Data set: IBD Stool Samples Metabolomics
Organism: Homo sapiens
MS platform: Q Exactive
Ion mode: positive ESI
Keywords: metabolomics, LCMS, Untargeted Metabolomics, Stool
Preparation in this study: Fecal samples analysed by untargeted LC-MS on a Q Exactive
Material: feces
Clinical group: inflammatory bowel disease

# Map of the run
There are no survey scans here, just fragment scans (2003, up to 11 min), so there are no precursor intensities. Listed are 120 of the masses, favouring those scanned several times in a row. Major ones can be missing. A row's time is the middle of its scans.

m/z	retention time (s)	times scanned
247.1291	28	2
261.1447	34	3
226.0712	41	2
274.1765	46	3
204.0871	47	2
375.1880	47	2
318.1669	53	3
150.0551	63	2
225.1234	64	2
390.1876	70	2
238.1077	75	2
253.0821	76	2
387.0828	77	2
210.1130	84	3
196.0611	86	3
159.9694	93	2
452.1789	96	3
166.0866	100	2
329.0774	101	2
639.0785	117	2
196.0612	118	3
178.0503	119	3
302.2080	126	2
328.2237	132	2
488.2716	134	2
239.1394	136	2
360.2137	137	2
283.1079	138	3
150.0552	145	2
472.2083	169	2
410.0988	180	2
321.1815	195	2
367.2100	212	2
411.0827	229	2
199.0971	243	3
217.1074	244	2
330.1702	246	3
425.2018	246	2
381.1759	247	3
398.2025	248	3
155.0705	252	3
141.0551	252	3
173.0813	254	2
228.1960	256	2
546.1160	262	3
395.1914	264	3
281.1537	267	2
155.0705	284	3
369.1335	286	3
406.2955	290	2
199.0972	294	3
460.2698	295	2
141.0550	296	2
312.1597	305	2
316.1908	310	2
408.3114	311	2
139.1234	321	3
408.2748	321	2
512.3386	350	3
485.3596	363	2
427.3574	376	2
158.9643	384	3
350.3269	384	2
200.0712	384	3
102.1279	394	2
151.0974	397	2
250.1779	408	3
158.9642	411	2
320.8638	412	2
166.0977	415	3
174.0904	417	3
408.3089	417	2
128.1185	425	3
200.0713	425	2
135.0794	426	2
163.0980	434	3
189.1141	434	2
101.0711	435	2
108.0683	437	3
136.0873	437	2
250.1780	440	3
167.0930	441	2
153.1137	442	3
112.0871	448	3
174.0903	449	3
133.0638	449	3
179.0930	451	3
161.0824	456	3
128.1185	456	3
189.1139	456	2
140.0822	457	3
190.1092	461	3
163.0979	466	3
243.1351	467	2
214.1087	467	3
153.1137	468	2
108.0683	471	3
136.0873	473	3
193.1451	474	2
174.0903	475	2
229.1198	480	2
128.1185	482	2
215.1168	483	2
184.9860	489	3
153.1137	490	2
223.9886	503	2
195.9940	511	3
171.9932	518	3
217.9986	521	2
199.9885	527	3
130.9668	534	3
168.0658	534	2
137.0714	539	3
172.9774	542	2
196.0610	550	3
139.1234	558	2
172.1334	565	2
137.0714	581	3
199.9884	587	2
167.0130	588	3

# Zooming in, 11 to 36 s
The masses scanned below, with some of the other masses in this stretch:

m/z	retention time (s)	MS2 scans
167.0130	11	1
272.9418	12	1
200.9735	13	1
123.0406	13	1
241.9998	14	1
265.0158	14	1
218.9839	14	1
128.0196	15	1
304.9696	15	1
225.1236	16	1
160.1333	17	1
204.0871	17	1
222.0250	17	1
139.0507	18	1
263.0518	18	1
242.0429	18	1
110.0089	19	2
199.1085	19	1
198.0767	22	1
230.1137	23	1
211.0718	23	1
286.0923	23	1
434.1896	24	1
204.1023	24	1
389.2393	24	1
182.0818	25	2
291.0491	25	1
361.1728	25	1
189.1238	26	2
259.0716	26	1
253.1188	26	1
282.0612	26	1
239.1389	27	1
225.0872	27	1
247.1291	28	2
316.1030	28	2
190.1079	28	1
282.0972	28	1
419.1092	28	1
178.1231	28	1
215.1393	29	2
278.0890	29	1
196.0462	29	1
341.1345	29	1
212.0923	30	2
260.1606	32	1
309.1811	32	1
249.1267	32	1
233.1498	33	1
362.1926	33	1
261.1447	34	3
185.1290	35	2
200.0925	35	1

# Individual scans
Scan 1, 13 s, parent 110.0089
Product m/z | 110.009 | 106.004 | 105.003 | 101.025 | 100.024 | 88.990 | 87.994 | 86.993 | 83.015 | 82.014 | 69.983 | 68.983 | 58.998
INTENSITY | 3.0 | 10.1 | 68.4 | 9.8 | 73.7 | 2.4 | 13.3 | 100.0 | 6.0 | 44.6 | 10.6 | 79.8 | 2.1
Reads as magnesium adduct ion (MgC3H4NO2+).

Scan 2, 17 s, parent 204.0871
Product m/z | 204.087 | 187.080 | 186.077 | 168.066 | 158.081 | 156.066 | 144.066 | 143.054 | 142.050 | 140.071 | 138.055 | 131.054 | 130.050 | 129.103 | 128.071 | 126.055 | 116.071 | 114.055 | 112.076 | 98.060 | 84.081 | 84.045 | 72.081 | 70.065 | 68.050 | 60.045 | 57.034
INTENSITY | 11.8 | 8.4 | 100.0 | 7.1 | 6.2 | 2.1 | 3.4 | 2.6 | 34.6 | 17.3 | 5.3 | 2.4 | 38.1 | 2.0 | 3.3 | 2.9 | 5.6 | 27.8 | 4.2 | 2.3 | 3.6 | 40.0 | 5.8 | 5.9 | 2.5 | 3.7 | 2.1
Likely formula C8H13NO5 ([M+H]+, ion C8H14NO5+).
Peaks:
70.065: C4H8N+
72.081: C4H10N+
84.045: C4H6NO+
112.076: C6H10NO+
114.055: C5H8NO2+
116.071: C5H10NO2+
130.050: C5H8NO3+
138.055: C7H8NO2+
140.071: C7H10NO2+
142.050: C6H8NO3+
158.081: C7H12NO3+
168.066: C8H10NO3+
186.077: C8H12NO4+
204.087: C8H14NO5+ precursor

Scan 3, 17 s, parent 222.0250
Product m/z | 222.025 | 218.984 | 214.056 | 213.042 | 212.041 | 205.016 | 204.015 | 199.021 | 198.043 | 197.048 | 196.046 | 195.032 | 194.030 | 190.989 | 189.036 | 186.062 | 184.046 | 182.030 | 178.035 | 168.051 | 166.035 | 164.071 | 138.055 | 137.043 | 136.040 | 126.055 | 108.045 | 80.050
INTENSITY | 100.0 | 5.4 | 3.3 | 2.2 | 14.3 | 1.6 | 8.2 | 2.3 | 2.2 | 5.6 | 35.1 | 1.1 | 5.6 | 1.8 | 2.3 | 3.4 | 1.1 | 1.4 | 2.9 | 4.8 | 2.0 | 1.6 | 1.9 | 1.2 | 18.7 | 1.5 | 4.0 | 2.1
Mass differences fit H2O to 204.015, CO to 194.030. No confident formula. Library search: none.

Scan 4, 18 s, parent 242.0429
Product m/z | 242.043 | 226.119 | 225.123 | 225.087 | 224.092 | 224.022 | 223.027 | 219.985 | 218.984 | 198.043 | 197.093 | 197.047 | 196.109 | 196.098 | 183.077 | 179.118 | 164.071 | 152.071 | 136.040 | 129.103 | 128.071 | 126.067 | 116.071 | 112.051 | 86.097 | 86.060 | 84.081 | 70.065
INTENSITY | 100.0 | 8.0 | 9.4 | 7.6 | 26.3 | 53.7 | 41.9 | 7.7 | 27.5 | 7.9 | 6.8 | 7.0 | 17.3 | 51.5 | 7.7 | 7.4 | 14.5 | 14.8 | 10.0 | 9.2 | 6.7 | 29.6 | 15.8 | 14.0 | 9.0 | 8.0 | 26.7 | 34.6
Elutes with scan 2, and together they fit one molecule, C8H13NO5, as [M+H]+ there and [M+K]+ here. The ion is then C8H13KNO5+.

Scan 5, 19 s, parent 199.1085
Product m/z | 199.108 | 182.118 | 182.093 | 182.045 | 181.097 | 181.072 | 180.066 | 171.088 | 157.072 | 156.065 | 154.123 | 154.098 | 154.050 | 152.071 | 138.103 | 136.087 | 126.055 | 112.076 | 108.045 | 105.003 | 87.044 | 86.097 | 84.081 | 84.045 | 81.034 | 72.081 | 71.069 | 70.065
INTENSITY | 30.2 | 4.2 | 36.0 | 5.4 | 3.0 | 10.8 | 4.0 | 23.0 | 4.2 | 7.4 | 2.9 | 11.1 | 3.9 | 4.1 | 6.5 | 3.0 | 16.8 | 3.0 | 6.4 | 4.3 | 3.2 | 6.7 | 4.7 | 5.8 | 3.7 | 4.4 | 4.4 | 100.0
Best ion formula, uncertain: C9H15N2O3+.
Peaks:
70.065: C4H8N+
72.081: C4H10N+
84.045: C4H6NO+
84.081: C5H10N+
86.097: C5H12N+
108.045: C6H6NO+
126.055: C6H8NO2+
152.071: C8H10NO2+
199.108: C9H15N2O3+ precursor

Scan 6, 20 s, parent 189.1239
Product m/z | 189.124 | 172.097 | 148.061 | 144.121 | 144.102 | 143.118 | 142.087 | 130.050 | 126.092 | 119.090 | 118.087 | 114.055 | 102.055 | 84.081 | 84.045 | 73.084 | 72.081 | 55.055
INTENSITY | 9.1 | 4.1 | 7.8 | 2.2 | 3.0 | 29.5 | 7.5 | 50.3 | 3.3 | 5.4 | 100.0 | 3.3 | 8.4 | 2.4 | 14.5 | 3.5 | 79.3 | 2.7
Likely formula C8H16N2O3 ([M+H]+, ion C8H17N2O3+).
Peaks:
72.081: C4H10N+
84.045: C4H6NO+
102.055: C4H8NO2+
118.087: C5H12NO2+
130.050: C5H8NO3+
142.087: C7H12NO2+
143.118: C7H15N2O+
172.097: C8H14NO3+
189.124: C8H17N2O3+ precursor

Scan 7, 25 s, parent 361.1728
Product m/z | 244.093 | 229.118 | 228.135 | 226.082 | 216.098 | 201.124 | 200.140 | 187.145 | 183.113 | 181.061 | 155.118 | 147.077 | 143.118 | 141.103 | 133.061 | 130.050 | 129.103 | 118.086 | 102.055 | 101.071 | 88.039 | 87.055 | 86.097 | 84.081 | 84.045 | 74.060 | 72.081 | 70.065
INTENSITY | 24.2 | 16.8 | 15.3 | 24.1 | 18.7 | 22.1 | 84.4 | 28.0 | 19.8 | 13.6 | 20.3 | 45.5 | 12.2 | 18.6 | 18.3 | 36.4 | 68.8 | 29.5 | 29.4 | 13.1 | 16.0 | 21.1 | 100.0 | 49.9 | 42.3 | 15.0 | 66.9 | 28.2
Likely formula C14H24N4O7 ([M+H]+, ion C14H25N4O7+).
Peaks:
70.065: C4H8N+
72.081: C4H10N+
74.060: C3H8NO+
84.045: C4H6NO+
84.081: C5H10N+
86.097: C5H12N+
87.055: C3H7N2O+
88.039: C3H6NO2+
101.071: C4H9N2O+
102.055: C4H8NO2+
118.086: C5H12NO2+
129.103: C6H13N2O+
130.050: C5H8NO3+
133.061: C4H9N2O3+
141.103: C7H13N2O+
143.118: C7H15N2O+
147.077: C5H11N2O3+
155.118: C8H15N2O+
181.061: C8H9N2O3+
183.113: C9H15N2O2+
187.145: C9H19N2O2+
200.140: C9H18N3O2+
201.124: C9H17N2O3+
216.098: C8H14N3O4+
226.082: C9H12N3O4+
228.135: C10H18N3O3+
229.118: C10H17N2O4+
244.093: C9H14N3O5+

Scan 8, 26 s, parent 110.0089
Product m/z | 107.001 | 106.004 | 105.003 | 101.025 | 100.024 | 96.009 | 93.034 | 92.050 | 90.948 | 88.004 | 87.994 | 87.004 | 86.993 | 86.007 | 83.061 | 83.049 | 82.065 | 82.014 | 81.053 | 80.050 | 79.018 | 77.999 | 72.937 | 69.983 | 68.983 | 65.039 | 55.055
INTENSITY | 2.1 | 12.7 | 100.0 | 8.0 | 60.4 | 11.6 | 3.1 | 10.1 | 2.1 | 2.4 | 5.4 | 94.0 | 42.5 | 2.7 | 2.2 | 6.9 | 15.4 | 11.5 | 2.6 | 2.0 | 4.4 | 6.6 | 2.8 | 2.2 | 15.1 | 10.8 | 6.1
Reads as magnesium adduct ion (MgC3H4NO2+).

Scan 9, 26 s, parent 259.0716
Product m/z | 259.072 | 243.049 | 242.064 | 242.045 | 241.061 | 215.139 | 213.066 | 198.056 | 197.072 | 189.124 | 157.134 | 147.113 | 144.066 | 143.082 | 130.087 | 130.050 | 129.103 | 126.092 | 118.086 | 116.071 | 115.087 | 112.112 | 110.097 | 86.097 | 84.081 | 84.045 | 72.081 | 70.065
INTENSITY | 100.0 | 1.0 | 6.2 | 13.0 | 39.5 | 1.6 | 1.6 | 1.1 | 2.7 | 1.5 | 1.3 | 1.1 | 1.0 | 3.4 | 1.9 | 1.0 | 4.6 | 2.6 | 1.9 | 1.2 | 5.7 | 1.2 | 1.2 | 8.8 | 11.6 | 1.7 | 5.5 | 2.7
Likely formula C13H10N2O4 ([M+H]+, ion C13H11N2O4+).
Peaks:
84.045: C4H6NO+
197.072: C12H9N2O+
213.066: C12H9N2O2+
241.061: C13H9N2O3+
242.045: C13H8NO4+
259.072: C13H11N2O4+ precursor

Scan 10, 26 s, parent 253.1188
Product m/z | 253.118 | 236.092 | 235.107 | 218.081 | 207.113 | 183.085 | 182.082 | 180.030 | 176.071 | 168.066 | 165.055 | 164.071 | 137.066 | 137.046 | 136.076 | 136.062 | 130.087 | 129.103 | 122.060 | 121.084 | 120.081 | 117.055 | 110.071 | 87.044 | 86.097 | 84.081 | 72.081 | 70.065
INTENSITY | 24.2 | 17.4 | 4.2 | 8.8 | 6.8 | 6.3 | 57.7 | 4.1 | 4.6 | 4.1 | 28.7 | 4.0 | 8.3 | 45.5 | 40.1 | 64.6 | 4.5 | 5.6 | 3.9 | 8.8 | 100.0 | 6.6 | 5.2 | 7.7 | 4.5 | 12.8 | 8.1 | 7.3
[M+H]+ of C12H16N2O4; a weak lead is H-Phe-Ser-OH, NC(Cc1ccccc1)C(=O)NC(CO)C(=O)O or something close to it.
Ranked candidates for C12H16N2O4 [M+H]+:
H-Phe-Ser-OH, NC(Cc1ccccc1)C(=O)NC(CO)C(=O)O 0.40
CC(N)C(=O)NC(Cc1ccc(O)cc1)C(=O)O 0.07
none of these 0.53
Peaks:
70.065: C4H8N+
72.081: C4H10N+
84.081: C5H10N+
86.097: C5H12N+
87.044: C4H7O2+
117.055: C5H9O3+
120.081: C8H10N+
129.103: C6H13N2O+
130.087: C6H12NO2+
136.076: C8H10NO+
164.071: C9H10NO2+
165.055: C9H9O3+
168.066: C8H10NO3+
176.071: C10H10NO2+
180.030: C8H6NO4+
182.082: C9H12NO3+
207.113: C11H15N2O2+
218.081: C12H12NO3+
235.107: C12H15N2O3+
236.092: C12H14NO4+
253.118: C12H17N2O4+ precursor

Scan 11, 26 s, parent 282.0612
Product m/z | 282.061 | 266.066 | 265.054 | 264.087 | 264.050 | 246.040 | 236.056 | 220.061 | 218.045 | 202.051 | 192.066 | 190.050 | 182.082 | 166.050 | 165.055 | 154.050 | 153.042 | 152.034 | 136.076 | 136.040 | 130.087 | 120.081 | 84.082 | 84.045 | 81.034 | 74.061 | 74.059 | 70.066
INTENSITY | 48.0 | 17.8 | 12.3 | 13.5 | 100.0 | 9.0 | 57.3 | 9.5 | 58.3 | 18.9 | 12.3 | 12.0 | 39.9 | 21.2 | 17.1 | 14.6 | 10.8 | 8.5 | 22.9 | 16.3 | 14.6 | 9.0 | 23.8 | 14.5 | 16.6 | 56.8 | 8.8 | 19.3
Likely formula C12H11NO7 ([M+H]+, ion C12H12NO7+).
Ranked candidates for C12H11NO7 [M+H]+:
5-(3-carboxypropanoylamino)benzene-1,3-dicarboxylic acid, O=C(O)CCC(=O)Nc1cc(C(=O)O)cc(C(=O)O)c1 0.15
O=C(CCC(=O)C(=O)O)Nc1ccc(O)c(C(=O)O)c1 (in silico) 0.13
none of these 0.72
Peaks:
70.066: C4H8N+
81.034: C5H5O+
84.045: C4H6NO+
120.081: C8H10N+
136.040: C7H6NO2+
136.076: C8H10NO+
152.034: C7H6NO3+
153.042: C7H7NO3+•
154.050: C7H8NO3+
165.055: C9H9O3+
166.050: C8H8NO3+
182.082: C9H12NO3+
190.050: C10H8NO3+
192.066: C10H10NO3+
202.051: C11H8NO3+
218.045: C11H8NO4+
220.061: C11H10NO4+
236.056: C11H10NO5+
246.040: C12H8NO5+
264.050: C12H10NO6+
282.061: C12H12NO7+ precursor

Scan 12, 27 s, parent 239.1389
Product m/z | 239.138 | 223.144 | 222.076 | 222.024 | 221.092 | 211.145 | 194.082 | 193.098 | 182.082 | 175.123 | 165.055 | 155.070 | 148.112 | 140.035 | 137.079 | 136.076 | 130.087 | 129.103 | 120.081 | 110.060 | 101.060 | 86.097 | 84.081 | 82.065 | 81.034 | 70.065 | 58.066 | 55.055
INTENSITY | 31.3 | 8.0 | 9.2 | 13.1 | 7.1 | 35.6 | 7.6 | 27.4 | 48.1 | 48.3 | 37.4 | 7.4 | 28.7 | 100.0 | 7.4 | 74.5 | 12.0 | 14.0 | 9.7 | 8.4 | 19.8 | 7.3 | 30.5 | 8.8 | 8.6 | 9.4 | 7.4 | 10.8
Best ion formula, uncertain: C12H19N2O3+. This scan alone may not settle the call.
Peaks:
55.055: C4H7+
58.066: C3H8N+
70.065: C4H8N+
81.034: C5H5O+
82.065: C5H8N+
84.081: C5H10N+
86.097: C5H12N+
101.060: C5H9O2+
110.060: C6H8NO+
120.081: C8H10N+
129.103: C6H13N2O+
130.087: C6H12NO2+
136.076: C8H10NO+
140.035: C6H6NO3+
148.112: C10H14N+
155.070: C8H11O3+
165.055: C9H9O3+
175.123: C11H15N2+
182.082: C9H12NO3+
193.098: C10H13N2O2+
194.082: C10H12NO3+
211.145: C11H19N2O2+
239.138: C12H19N2O3+ precursor

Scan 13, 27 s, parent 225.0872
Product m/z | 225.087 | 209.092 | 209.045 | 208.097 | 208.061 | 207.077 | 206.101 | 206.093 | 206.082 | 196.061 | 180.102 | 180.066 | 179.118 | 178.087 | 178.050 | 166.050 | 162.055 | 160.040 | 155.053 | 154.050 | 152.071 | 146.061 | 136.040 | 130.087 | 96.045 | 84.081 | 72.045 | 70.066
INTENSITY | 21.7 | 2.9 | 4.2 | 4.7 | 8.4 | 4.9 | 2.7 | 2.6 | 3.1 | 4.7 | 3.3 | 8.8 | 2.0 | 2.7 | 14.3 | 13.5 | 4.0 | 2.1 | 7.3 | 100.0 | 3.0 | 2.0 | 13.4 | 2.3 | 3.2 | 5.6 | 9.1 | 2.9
Likely formula C10H12N2O4 ([M+H]+, ion C10H13N2O4+).
Ranked candidates for C10H12N2O4 [M+H]+:
3-(3-aminopropanoylamino)-4-hydroxybenzoic acid, NCCC(=O)Nc1cc(C(=O)O)ccc1O 0.18
5-(3-aminopropanoylamino)-2-hydroxybenzoic acid, NCCC(=O)Nc1ccc(O)c(C(=O)O)c1 0.11
NCCC(=O)c1cc(O)c(O)cc1NC=O (in silico) 0.03
none of these 0.68
Peaks:
72.045: C3H6NO+
84.081: C5H10N+
136.040: C7H6NO2+
154.050: C7H8NO3+
166.050: C8H8NO3+
178.050: C9H8NO3+
180.066: C9H10NO3+
196.061: C9H10NO4+
207.077: C10H11N2O3+
208.061: C10H10NO4+
225.087: C10H13N2O4+ precursor

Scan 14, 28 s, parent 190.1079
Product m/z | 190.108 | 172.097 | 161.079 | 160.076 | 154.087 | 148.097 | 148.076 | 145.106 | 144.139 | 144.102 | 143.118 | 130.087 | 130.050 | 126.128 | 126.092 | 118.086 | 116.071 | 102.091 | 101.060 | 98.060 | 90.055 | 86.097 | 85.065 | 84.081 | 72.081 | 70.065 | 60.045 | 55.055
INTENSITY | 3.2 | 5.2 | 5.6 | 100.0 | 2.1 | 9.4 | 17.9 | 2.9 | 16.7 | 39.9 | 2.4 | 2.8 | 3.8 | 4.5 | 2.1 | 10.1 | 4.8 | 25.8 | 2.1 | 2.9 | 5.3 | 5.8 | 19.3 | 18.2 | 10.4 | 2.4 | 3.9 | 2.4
The ion is C8H16NO4+. Some main peaks are unassigned, so the spectrum may be mixed.

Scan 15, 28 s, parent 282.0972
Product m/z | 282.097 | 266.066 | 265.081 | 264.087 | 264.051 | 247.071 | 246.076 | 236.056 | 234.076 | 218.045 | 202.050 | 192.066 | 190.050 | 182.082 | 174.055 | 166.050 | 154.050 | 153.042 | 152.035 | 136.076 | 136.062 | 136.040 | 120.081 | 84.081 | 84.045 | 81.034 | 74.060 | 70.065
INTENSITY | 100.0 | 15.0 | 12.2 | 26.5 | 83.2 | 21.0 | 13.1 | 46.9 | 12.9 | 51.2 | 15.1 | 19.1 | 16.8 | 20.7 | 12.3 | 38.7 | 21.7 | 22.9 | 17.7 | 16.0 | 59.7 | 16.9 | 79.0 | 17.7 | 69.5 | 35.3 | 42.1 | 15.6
Likely metal adduct ion.

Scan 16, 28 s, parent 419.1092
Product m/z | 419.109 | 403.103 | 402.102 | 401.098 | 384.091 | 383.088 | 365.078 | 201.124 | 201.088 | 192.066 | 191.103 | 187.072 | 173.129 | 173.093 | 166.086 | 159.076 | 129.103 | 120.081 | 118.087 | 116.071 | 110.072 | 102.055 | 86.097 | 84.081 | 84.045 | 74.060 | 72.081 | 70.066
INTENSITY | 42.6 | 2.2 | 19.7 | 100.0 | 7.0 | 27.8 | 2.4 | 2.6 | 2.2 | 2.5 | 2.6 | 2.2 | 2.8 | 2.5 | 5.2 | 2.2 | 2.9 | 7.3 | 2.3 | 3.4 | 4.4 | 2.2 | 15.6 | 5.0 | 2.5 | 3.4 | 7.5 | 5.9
Best ion formula, uncertain: C19H19N2O9+.
Peaks:
70.066: C4H8N+
72.081: C4H10N+
84.081: C5H10N+
86.097: C5H12N+
120.081: C8H10N+
166.086: C9H12NO2+
383.088: C19H15N2O7+
401.098: C19H17N2O8+
419.109: C19H19N2O9+ precursor

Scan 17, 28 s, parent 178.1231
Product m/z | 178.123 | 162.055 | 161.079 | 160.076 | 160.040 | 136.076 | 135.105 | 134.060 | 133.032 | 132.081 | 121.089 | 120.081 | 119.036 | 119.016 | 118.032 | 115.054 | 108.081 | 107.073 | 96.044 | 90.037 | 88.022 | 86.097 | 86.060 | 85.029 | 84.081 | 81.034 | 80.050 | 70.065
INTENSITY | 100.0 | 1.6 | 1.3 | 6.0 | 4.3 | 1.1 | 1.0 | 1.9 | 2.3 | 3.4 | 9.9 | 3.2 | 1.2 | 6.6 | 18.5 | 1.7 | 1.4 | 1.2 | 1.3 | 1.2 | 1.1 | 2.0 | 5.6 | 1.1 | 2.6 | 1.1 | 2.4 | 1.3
Best ion formula, uncertain: C11H16NO+.

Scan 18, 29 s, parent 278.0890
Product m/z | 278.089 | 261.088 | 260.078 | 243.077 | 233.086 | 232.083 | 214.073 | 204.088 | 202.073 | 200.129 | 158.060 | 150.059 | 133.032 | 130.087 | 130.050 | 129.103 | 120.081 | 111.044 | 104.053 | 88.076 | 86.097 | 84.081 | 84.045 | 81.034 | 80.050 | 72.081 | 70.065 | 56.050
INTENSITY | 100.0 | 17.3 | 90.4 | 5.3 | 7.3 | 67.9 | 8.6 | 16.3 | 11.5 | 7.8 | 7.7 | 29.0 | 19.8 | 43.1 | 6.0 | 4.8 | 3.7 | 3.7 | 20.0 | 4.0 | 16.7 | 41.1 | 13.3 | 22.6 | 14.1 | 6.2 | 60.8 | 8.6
Mass differences fit H2O to 260.078, CH2O2 to 232.083, C2H2O3 to 204.088. Formula candidates: C11H12N5O4+, score 0.71; C11H20NO3S2+, score 0.11. The first would be C11H11N5O4 as [M+H]+. Under C11H12N5O4+: peaks explained: 260.078 C11H10N5O3+, 232.083 C10H10N5O2+, 214.073 C10H8N5O+, 204.088 C9H10N5O+, 202.073 C9H8N5O+, 130.050 C5H8NO3+, 120.081 C8H10N+, 111.044 C6H7O2+, 84.045 C4H6NO+, 81.034 C5H5O+, 80.050 C5H6N+, 70.065 C4H8N+, 56.050 C3H6N+. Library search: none.

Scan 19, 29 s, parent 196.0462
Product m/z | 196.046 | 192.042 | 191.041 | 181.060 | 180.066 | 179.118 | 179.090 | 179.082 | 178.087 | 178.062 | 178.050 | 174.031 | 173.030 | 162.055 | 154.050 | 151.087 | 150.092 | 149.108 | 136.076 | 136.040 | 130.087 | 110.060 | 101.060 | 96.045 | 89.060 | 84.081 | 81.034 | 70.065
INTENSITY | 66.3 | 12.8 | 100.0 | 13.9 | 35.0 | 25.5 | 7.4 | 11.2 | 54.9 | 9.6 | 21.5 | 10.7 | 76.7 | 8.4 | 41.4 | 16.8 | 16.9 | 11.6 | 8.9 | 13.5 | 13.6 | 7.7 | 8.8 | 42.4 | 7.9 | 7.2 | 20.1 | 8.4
Fragments with one fitting formula: 154.050 C7H8NO3+. No confident formula. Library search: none.

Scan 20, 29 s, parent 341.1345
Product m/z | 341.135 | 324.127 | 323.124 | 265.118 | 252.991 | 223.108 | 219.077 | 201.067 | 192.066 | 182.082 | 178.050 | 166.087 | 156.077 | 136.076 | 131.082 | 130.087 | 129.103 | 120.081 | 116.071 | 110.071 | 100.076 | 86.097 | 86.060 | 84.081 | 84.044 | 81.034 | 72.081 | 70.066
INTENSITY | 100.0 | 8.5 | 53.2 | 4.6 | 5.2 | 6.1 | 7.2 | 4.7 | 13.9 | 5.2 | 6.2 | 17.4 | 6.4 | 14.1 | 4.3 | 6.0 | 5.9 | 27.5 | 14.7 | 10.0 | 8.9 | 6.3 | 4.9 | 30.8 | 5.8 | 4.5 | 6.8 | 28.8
Best ion formula, uncertain: C15H21N2O7+.
Peaks:
70.066: C4H8N+
72.081: C4H10N+
81.034: C5H5O+
84.044: C4H6NO+
84.081: C5H10N+
86.060: C4H8NO+
86.097: C5H12N+
100.076: C5H10NO+
116.071: C5H10NO2+
120.081: C8H10N+
129.103: C6H13N2O+
130.087: C6H12NO2+
131.082: C5H11N2O2+
136.076: C8H10NO+
166.087: C9H12NO2+
178.050: C9H8NO3+
182.082: C9H12NO3+
192.066: C10H10NO3+
219.077: C11H11N2O3+
223.108: C11H15N2O3+
265.118: C13H17N2O4+
323.124: C15H19N2O6+
341.135: C15H21N2O7+ precursor

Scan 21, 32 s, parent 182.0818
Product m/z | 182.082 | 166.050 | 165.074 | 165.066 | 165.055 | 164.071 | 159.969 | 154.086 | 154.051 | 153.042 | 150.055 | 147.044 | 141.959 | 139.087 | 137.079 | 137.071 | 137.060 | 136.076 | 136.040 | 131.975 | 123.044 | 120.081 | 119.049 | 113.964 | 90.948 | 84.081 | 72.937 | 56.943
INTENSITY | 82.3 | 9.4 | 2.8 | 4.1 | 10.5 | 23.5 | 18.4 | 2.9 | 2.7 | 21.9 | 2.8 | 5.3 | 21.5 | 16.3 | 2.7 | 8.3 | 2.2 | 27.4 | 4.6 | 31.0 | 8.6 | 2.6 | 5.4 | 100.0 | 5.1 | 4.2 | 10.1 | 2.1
The ion is C9H12NO3+. Some main peaks are unassigned, so the spectrum may be mixed.

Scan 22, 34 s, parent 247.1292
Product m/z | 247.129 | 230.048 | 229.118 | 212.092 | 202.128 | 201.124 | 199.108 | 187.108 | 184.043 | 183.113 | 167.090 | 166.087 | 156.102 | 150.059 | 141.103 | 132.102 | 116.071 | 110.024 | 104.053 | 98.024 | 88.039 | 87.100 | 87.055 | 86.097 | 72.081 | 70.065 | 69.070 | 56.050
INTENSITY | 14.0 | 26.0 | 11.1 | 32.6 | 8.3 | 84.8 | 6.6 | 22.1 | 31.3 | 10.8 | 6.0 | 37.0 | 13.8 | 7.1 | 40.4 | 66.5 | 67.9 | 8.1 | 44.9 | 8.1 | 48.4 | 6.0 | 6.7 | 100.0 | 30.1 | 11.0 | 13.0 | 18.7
[M+H]+ of C10H18N2O5; a weak lead is Asp-Ile, CCC(C)C(NC(=O)C(N)CC(=O)O)C(=O)O or something close to it.
Peaks:
56.050: C3H6N+
69.070: C5H9+
70.065: C4H8N+
72.081: C4H10N+
86.097: C5H12N+
87.055: C3H7N2O+
88.039: C3H6NO2+
98.024: C4H4NO2+
110.024: C5H4NO2+
116.071: C5H10NO2+
132.102: C6H14NO2+
141.103: C7H13N2O+
156.102: C8H14NO2+
166.087: C9H12NO2+
183.113: C9H15N2O2+
187.108: C8H15N2O3+
199.108: C9H15N2O3+
201.124: C9H17N2O3+
212.092: C10H14NO4+
229.118: C10H17N2O4+
247.129: C10H19N2O5+ precursor

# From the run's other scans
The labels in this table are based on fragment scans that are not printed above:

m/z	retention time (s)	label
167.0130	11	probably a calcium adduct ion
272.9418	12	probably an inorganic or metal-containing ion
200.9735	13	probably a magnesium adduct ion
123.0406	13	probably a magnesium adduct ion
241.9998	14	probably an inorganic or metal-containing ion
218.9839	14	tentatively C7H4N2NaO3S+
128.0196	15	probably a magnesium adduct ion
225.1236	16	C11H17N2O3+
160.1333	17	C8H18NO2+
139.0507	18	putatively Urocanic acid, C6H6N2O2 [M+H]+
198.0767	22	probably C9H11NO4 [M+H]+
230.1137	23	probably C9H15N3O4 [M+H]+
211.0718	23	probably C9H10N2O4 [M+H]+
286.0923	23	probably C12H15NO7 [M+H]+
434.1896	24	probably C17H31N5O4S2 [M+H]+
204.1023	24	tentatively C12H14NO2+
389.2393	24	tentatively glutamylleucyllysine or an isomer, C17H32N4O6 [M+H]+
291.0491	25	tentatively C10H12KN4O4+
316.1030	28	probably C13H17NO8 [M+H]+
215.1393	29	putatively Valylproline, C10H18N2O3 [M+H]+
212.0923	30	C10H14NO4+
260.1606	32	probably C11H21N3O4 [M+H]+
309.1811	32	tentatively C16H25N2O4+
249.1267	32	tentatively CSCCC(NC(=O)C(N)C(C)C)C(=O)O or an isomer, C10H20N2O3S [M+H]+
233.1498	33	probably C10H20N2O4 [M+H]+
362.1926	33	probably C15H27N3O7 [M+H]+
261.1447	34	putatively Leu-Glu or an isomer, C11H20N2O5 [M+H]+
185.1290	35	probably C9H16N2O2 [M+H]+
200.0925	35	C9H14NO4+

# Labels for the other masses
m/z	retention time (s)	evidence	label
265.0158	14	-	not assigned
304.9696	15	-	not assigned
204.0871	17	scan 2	probably C8H13NO5 [M+H]+
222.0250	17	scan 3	not assigned
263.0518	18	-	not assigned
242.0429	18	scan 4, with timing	probably [M+K]+ of the molecule that gives 204.0871 (C8H13NO5)
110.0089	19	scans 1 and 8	probably a magnesium adduct ion
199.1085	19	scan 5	tentatively C9H15N2O3+
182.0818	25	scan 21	probably C9H12NO3+ (the spectrum may be mixed)
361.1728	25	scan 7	probably C14H24N4O7 [M+H]+
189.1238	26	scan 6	probably C8H16N2O3 [M+H]+
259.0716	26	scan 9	probably C13H10N2O4 [M+H]+
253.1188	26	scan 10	tentatively H-Phe-Ser-OH or an isomer, C12H16N2O4 [M+H]+
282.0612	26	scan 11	probably C12H11NO7 [M+H]+
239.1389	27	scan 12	tentatively C12H19N2O3+
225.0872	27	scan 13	probably C10H12N2O4 [M+H]+
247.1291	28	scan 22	tentatively Asp-Ile or an isomer, C10H18N2O5 [M+H]+
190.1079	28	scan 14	probably C8H16NO4+ (the spectrum may be mixed)
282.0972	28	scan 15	probably a metal adduct ion
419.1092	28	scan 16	tentatively C19H19N2O9+
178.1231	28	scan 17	tentatively C11H16NO+
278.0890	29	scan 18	not assigned
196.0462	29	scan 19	not assigned
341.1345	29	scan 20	tentatively C15H21N2O7+

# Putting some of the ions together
- At 17 s, 2 masses probably come from one molecule, C8H13NO5: 204.0871 [M+H]+ and 242.0429 [M+K]+.